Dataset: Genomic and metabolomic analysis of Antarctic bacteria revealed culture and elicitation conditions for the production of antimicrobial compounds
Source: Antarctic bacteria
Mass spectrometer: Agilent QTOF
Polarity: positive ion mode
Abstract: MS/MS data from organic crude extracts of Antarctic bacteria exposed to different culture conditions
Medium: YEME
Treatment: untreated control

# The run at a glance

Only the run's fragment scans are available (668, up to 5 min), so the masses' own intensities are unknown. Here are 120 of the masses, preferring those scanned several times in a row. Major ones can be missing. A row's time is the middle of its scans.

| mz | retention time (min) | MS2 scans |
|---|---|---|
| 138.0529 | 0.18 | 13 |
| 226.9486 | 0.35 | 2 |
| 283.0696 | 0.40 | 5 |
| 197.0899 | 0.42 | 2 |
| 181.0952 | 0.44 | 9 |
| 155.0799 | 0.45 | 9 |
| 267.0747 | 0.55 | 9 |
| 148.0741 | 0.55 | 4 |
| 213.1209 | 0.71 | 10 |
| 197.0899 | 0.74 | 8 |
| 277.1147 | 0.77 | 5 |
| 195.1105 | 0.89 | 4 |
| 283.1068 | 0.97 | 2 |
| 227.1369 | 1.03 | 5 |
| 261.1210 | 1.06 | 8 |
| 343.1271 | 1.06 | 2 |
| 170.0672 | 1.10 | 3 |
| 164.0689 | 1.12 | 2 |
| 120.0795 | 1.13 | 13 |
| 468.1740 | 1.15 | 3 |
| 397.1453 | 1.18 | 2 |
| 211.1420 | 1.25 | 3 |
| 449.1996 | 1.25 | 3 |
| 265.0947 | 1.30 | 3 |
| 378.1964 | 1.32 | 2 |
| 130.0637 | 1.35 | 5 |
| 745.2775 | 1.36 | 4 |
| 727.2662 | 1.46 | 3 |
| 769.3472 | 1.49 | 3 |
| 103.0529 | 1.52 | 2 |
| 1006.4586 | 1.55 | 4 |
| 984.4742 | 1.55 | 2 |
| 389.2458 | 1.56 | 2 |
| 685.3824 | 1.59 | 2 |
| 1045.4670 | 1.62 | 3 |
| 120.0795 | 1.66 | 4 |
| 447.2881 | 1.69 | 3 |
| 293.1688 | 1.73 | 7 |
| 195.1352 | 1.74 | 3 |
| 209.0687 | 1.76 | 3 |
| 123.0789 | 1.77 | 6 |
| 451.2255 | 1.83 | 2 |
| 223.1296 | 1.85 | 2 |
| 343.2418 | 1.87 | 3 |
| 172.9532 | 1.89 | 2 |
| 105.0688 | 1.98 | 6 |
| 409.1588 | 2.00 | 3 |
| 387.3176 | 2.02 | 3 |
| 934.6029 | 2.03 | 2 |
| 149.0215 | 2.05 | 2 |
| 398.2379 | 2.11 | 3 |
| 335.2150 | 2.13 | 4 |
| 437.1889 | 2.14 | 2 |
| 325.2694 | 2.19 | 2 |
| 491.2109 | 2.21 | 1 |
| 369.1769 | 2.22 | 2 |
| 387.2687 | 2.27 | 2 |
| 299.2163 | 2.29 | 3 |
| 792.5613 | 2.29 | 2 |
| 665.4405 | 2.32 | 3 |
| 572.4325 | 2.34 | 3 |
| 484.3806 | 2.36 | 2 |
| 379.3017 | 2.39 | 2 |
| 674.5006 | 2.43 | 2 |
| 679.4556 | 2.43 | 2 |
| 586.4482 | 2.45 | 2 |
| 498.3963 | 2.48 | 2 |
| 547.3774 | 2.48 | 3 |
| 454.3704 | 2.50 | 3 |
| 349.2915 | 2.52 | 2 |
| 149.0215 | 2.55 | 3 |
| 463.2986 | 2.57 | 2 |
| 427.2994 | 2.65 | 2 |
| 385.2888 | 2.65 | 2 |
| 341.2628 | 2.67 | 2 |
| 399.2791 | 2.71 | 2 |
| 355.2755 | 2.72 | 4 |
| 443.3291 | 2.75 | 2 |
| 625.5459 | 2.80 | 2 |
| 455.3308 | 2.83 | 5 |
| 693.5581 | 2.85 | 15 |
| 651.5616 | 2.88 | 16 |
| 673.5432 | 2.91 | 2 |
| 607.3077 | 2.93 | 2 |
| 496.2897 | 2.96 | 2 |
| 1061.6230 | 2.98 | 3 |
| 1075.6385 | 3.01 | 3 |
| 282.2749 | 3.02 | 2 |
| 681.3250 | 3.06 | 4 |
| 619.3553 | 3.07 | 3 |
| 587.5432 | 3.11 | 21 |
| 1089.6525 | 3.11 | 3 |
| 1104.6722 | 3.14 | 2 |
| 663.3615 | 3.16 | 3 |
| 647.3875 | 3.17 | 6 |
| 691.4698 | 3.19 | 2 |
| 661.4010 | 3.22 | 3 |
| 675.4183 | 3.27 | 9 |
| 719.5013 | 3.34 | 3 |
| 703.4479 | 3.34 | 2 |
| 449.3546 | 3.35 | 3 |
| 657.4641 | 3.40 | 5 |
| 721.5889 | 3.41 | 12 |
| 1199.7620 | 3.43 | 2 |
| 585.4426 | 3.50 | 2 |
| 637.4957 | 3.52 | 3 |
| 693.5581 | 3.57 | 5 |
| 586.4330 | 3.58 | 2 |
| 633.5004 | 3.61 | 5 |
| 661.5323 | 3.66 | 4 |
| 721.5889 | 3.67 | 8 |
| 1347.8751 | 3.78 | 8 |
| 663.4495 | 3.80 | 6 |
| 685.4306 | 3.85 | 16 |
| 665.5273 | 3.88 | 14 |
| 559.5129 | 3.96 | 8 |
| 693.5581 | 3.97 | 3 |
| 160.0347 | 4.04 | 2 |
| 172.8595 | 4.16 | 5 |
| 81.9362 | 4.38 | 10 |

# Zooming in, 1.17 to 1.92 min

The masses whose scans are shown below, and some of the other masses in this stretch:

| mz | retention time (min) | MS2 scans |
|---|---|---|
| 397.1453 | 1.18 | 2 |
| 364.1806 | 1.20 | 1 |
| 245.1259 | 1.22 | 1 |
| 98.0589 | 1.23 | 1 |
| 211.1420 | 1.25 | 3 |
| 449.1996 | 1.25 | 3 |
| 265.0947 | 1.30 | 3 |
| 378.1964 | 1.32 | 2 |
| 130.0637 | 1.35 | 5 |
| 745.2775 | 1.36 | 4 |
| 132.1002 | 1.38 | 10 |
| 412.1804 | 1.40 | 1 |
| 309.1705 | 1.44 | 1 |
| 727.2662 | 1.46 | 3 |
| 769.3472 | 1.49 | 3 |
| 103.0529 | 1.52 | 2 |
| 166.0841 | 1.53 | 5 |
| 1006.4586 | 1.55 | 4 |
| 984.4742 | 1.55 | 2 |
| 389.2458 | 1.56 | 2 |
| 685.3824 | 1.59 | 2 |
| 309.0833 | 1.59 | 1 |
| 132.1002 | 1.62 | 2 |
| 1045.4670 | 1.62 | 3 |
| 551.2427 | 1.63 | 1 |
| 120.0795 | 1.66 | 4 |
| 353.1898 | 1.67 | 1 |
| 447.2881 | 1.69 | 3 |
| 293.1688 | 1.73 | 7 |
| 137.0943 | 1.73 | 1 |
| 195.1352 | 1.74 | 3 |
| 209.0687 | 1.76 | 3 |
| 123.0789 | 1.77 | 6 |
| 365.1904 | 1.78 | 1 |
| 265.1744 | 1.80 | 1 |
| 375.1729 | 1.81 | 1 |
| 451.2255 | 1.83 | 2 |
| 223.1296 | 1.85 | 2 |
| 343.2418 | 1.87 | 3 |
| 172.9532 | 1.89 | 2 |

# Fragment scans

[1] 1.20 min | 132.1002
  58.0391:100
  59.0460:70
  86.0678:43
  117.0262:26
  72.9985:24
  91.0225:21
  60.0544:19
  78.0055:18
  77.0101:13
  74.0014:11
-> Composition C6H14NO2+; not identified further. Some main peaks are unassigned, so the spectrum may be mixed.

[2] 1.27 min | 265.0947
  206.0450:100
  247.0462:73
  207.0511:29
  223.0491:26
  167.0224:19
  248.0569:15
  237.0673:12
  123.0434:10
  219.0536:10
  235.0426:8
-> Likely formula C16H12N2O2 ([M+H]+, ion C16H13N2O2+). A better scan would help confirm this. Estimated probability 0.77.
Chance of each structure for C16H12N2O2 [M+H]+:
  Perlolyrine, OCc1ccc(-c2nccc3c2[nH]c2ccccc23)o1: 0.33
  OCc1ccc(-c2nccc3[nH]c4ccccc4c23)o1: 0.08
  [2-(9H-pyrido[3,4-b]indol-1-yl)furan-3-yl]methanol, OCc1ccoc1-c1nccc2c1[nH]c1ccccc12: 0.06
  none of these: 0.53
Annotated peaks:
  237.0673 C14H9N2O2+
  223.0491 C13H7N2O2+
  123.0434 C7H7O2+

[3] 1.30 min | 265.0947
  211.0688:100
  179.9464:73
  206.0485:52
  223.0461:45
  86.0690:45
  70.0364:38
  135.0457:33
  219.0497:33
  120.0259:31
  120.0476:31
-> Tentative composition C16H13N2O2+. A better scan would help confirm this.

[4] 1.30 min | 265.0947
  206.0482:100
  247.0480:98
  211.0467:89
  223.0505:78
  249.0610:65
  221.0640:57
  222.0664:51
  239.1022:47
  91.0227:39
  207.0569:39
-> Tentative composition C16H13N2O2+. A better scan would help confirm this.

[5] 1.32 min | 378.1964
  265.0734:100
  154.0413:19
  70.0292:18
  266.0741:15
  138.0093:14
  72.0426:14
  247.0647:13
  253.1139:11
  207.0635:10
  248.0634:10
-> Small ions: 72.0426 C3H6NO+, 70.0292 C3H4NO+. No confident formula. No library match.

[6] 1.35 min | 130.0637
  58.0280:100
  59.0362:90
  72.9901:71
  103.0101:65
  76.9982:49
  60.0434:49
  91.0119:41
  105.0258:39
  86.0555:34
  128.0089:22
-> Tentative composition C9H8N+. A better scan would help confirm this. Some main peaks are unassigned, so the spectrum may be mixed.

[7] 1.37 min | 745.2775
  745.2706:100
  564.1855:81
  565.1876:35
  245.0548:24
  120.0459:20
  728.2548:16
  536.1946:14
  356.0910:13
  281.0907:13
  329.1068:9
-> Mass differences fit NH3 to 728.2548. Ranked ion formulas (unconfirmed): C36H45N2O15+, score 0.21; C29H50N2O18P+, score 0.10. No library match.

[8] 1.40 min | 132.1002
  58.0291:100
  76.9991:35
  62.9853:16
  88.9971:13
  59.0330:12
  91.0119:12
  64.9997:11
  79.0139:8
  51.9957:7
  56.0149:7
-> Tentative composition C6H14NO2+. A better scan would help confirm this. Estimated probability 0.70.
Annotated peaks:
  58.0291 C2H4NO+

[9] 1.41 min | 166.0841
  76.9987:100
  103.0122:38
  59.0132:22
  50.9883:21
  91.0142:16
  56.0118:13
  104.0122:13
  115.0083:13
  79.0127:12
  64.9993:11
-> Small ions: 59.0132 C2H3O2+, 56.0118 C2H2NO+. No confident formula. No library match.

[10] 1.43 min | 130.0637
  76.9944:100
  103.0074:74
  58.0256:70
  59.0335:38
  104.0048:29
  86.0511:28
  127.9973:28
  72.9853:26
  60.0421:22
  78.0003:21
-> Tentative composition C9H8N+. A better scan would help confirm this.

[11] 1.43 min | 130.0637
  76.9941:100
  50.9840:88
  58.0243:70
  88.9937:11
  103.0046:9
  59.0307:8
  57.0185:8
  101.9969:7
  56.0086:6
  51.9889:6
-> Composition C9H8N+; not identified further. A better scan would help confirm this. Some main peaks are unassigned, so the spectrum may be mixed.

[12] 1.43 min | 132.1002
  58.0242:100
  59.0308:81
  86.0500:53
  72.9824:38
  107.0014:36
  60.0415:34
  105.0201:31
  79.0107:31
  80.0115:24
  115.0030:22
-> Tentative composition C6H14NO2+. A better scan would help confirm this. Some main peaks are unassigned, so the spectrum may be mixed.

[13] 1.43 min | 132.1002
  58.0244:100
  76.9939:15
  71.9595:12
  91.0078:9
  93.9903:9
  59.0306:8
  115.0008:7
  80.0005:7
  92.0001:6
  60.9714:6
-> Tentative composition C6H14NO2+. Some main peaks are unassigned, so the spectrum may be mixed.

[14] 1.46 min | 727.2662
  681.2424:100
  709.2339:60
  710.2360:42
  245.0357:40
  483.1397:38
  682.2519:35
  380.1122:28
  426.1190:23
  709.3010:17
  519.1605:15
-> Mass differences fit NH3 to 710.2360. Ranked ion formulas (unconfirmed): C31H43N4O16+, score 0.16; C40H43N2O9S+, score 0.09. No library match.

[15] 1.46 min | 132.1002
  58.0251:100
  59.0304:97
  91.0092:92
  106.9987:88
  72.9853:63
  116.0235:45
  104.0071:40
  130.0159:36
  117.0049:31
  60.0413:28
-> Tentative composition C6H14NO2+. A better scan would help confirm this. Some main peaks are unassigned, so the spectrum may be mixed.

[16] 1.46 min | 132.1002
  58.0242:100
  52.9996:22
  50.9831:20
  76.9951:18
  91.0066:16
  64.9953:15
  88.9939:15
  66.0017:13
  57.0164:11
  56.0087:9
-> Tentative composition C6H14NO2+. Some main peaks are unassigned, so the spectrum may be mixed.

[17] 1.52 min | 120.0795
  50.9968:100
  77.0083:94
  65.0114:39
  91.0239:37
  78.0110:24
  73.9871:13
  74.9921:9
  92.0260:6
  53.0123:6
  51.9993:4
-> Tentative composition C8H10N+. A better scan would help confirm this. Some main peaks are unassigned, so the spectrum may be mixed.

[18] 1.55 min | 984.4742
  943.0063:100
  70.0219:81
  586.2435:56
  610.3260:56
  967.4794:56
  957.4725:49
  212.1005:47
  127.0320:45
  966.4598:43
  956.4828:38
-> Mass differences fit H2O to 966.4598, CO to 956.4828. No confident formula. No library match.

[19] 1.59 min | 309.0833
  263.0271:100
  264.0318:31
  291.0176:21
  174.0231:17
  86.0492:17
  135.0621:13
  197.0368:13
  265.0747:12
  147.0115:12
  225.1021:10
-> Tentative composition C17H13N2O4+. A better scan would help confirm this. Some main peaks are unassigned, so the spectrum may be mixed.

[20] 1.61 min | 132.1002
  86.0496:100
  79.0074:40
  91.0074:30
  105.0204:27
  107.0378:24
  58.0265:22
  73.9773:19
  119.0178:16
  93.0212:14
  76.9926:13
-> Tentative composition C6H14NO2+. A better scan would help confirm this. Some main peaks are unassigned, so the spectrum may be mixed.

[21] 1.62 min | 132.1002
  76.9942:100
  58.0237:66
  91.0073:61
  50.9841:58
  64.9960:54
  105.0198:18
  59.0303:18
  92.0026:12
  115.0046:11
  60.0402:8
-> Tentative composition C6H14NO2+. Some main peaks are unassigned, so the spectrum may be mixed.

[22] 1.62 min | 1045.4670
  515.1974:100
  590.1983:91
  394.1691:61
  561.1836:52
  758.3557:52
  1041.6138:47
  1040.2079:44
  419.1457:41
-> Likely formula C23H38O13 ([2M+H]+, ion C46H77O26+). This ion alone may not settle the call. Estimated probability 0.86.

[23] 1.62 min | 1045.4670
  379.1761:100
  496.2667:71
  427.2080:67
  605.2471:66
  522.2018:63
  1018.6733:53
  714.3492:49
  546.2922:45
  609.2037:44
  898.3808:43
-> Likely formula C23H38O13 ([2M+H]+, ion C46H77O26+). This ion alone may not settle the call. Estimated probability 0.85.
Annotated peaks:
  609.2037 C25H37O17+
  605.2471 C27H41O15+
  379.1761 C20H27O7+

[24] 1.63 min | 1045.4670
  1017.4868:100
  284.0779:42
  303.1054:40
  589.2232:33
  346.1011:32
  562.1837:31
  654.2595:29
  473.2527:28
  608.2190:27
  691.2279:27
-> Likely formula C23H38O13 ([2M+H]+, ion C46H77O26+). This ion alone may not settle the call. Estimated probability 0.88.
Annotated peaks:
  691.2279 C26H43O21+
  473.2527 C27H37O7+
  303.1054 C13H19O8+

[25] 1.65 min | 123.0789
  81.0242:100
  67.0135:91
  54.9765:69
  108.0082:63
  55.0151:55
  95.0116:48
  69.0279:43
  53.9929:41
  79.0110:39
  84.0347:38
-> Tentative composition C8H11O+. A better scan would help confirm this. Some main peaks are unassigned, so the spectrum may be mixed.

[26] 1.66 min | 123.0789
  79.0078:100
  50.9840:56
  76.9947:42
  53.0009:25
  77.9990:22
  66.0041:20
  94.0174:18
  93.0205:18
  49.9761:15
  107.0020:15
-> Tentative composition C8H11O+. A better scan would help confirm this. Some main peaks are unassigned, so the spectrum may be mixed.

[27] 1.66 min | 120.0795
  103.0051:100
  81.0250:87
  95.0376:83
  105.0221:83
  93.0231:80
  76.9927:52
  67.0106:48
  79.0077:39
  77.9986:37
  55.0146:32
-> Composition C8H10N+; not identified further. A better scan would help confirm this. Some main peaks are unassigned, so the spectrum may be mixed.

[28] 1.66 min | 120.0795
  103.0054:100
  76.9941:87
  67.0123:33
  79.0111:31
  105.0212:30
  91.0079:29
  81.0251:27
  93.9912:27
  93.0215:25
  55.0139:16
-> Composition C8H10N+; not identified further. A better scan would help confirm this. Some main peaks are unassigned, so the spectrum may be mixed.

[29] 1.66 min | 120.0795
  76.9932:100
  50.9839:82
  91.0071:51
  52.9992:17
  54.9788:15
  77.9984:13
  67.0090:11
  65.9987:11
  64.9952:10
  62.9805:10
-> Composition C8H10N+; not identified further. A better scan would help confirm this. Some main peaks are unassigned, so the spectrum may be mixed.

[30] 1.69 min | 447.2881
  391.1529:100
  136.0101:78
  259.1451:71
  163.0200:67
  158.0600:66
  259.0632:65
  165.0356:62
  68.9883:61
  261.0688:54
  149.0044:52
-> Tentative composition C21H44NaO8+. This ion alone may not settle the call.

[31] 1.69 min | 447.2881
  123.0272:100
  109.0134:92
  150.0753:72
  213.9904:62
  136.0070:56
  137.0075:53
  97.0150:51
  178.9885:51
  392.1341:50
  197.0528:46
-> Tentative composition C21H44NaO8+. This ion alone may not settle the call.

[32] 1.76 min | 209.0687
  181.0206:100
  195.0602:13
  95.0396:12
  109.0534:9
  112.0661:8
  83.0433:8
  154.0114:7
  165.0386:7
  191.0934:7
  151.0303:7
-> Tentative composition C13H9N2O+. A better scan would help confirm this.

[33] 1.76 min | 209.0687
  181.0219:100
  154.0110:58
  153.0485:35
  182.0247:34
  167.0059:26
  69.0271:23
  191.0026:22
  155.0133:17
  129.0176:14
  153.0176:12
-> Tentative composition C13H9N2O+. A better scan would help confirm this. Some main peaks are unassigned, so the spectrum may be mixed.

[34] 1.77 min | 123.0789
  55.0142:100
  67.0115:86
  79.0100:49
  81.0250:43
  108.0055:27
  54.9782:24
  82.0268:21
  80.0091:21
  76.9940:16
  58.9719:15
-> Tentative composition C8H11O+. A better scan would help confirm this. Some main peaks are unassigned, so the spectrum may be mixed.

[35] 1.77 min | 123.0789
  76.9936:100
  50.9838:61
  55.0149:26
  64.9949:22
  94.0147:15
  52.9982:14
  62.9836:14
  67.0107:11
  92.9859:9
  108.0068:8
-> Tentative composition C8H11O+. A better scan would help confirm this. Some main peaks are unassigned, so the spectrum may be mixed.

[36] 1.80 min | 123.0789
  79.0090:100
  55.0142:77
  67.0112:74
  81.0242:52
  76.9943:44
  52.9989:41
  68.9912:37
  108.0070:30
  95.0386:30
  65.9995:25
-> Tentative composition C8H11O+. A better scan would help confirm this. Some main peaks are unassigned, so the spectrum may be mixed.

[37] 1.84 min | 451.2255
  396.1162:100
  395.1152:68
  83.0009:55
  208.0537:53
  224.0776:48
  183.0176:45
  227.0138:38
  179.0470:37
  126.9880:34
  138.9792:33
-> Tentative composition C22H36NaO8+. This ion alone may not settle the call. Some main peaks are unassigned, so the spectrum may be mixed.

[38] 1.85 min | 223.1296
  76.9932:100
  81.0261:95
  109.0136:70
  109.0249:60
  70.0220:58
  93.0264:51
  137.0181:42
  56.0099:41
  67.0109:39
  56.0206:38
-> Tentative composition C11H20NaO3+. This ion alone may not settle the call. Some main peaks are unassigned, so the spectrum may be mixed.

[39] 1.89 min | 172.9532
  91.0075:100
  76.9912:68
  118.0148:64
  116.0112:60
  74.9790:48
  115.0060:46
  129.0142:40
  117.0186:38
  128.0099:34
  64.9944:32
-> Tentative composition C7H3Cl2O+. A better scan would help confirm this. Some main peaks are unassigned, so the spectrum may be mixed.

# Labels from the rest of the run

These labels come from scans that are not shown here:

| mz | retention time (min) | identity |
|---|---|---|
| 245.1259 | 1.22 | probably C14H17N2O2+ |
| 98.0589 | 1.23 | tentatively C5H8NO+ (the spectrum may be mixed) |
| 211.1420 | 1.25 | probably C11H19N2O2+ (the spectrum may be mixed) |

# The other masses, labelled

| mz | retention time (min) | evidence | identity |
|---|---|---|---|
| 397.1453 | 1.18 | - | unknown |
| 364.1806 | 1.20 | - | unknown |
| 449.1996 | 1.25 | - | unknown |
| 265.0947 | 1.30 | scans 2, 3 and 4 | probably C16H12N2O2 [M+H]+ |
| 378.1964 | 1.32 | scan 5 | unknown |
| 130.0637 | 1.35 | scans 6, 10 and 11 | tentatively C9H8N+ (the spectrum may be mixed) |
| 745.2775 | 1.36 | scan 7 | unknown |
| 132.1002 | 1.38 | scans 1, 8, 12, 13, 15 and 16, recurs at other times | probably C6H14NO2+ (the spectrum may be mixed) (perhaps background, or a peak's tail) |
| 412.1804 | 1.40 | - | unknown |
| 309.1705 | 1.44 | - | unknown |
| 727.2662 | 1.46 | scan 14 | unknown |
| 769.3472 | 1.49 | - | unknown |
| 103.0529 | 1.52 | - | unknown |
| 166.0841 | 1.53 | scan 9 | unknown |
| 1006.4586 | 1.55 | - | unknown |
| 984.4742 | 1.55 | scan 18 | unknown |
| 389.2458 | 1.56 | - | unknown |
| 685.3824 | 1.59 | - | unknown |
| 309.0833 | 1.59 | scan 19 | tentatively C17H13N2O4+ (the spectrum may be mixed) |
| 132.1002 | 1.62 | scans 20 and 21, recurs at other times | tentatively C6H14NO2+ (the spectrum may be mixed) (perhaps background, or a peak's tail) |
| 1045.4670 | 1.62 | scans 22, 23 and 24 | probably C23H38O13 [2M+H]+ |
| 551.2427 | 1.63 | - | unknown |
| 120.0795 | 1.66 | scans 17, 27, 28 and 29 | tentatively C8H10N+ (the spectrum may be mixed) |
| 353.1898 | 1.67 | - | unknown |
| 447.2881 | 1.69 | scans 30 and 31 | tentatively C21H44NaO8+ |
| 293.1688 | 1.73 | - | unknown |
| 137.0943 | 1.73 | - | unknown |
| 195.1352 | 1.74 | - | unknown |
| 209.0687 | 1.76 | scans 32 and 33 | tentatively C13H9N2O+ |
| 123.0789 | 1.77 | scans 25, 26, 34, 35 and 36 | tentatively C8H11O+ (the spectrum may be mixed) |
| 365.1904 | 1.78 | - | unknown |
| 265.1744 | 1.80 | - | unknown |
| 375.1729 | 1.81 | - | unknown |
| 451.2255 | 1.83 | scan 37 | tentatively C22H36NaO8+ (the spectrum may be mixed) |
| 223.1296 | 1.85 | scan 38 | tentatively C11H20NaO3+ (the spectrum may be mixed) |
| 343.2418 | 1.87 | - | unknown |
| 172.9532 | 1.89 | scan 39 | tentatively C7H3Cl2O+ (the spectrum may be mixed) |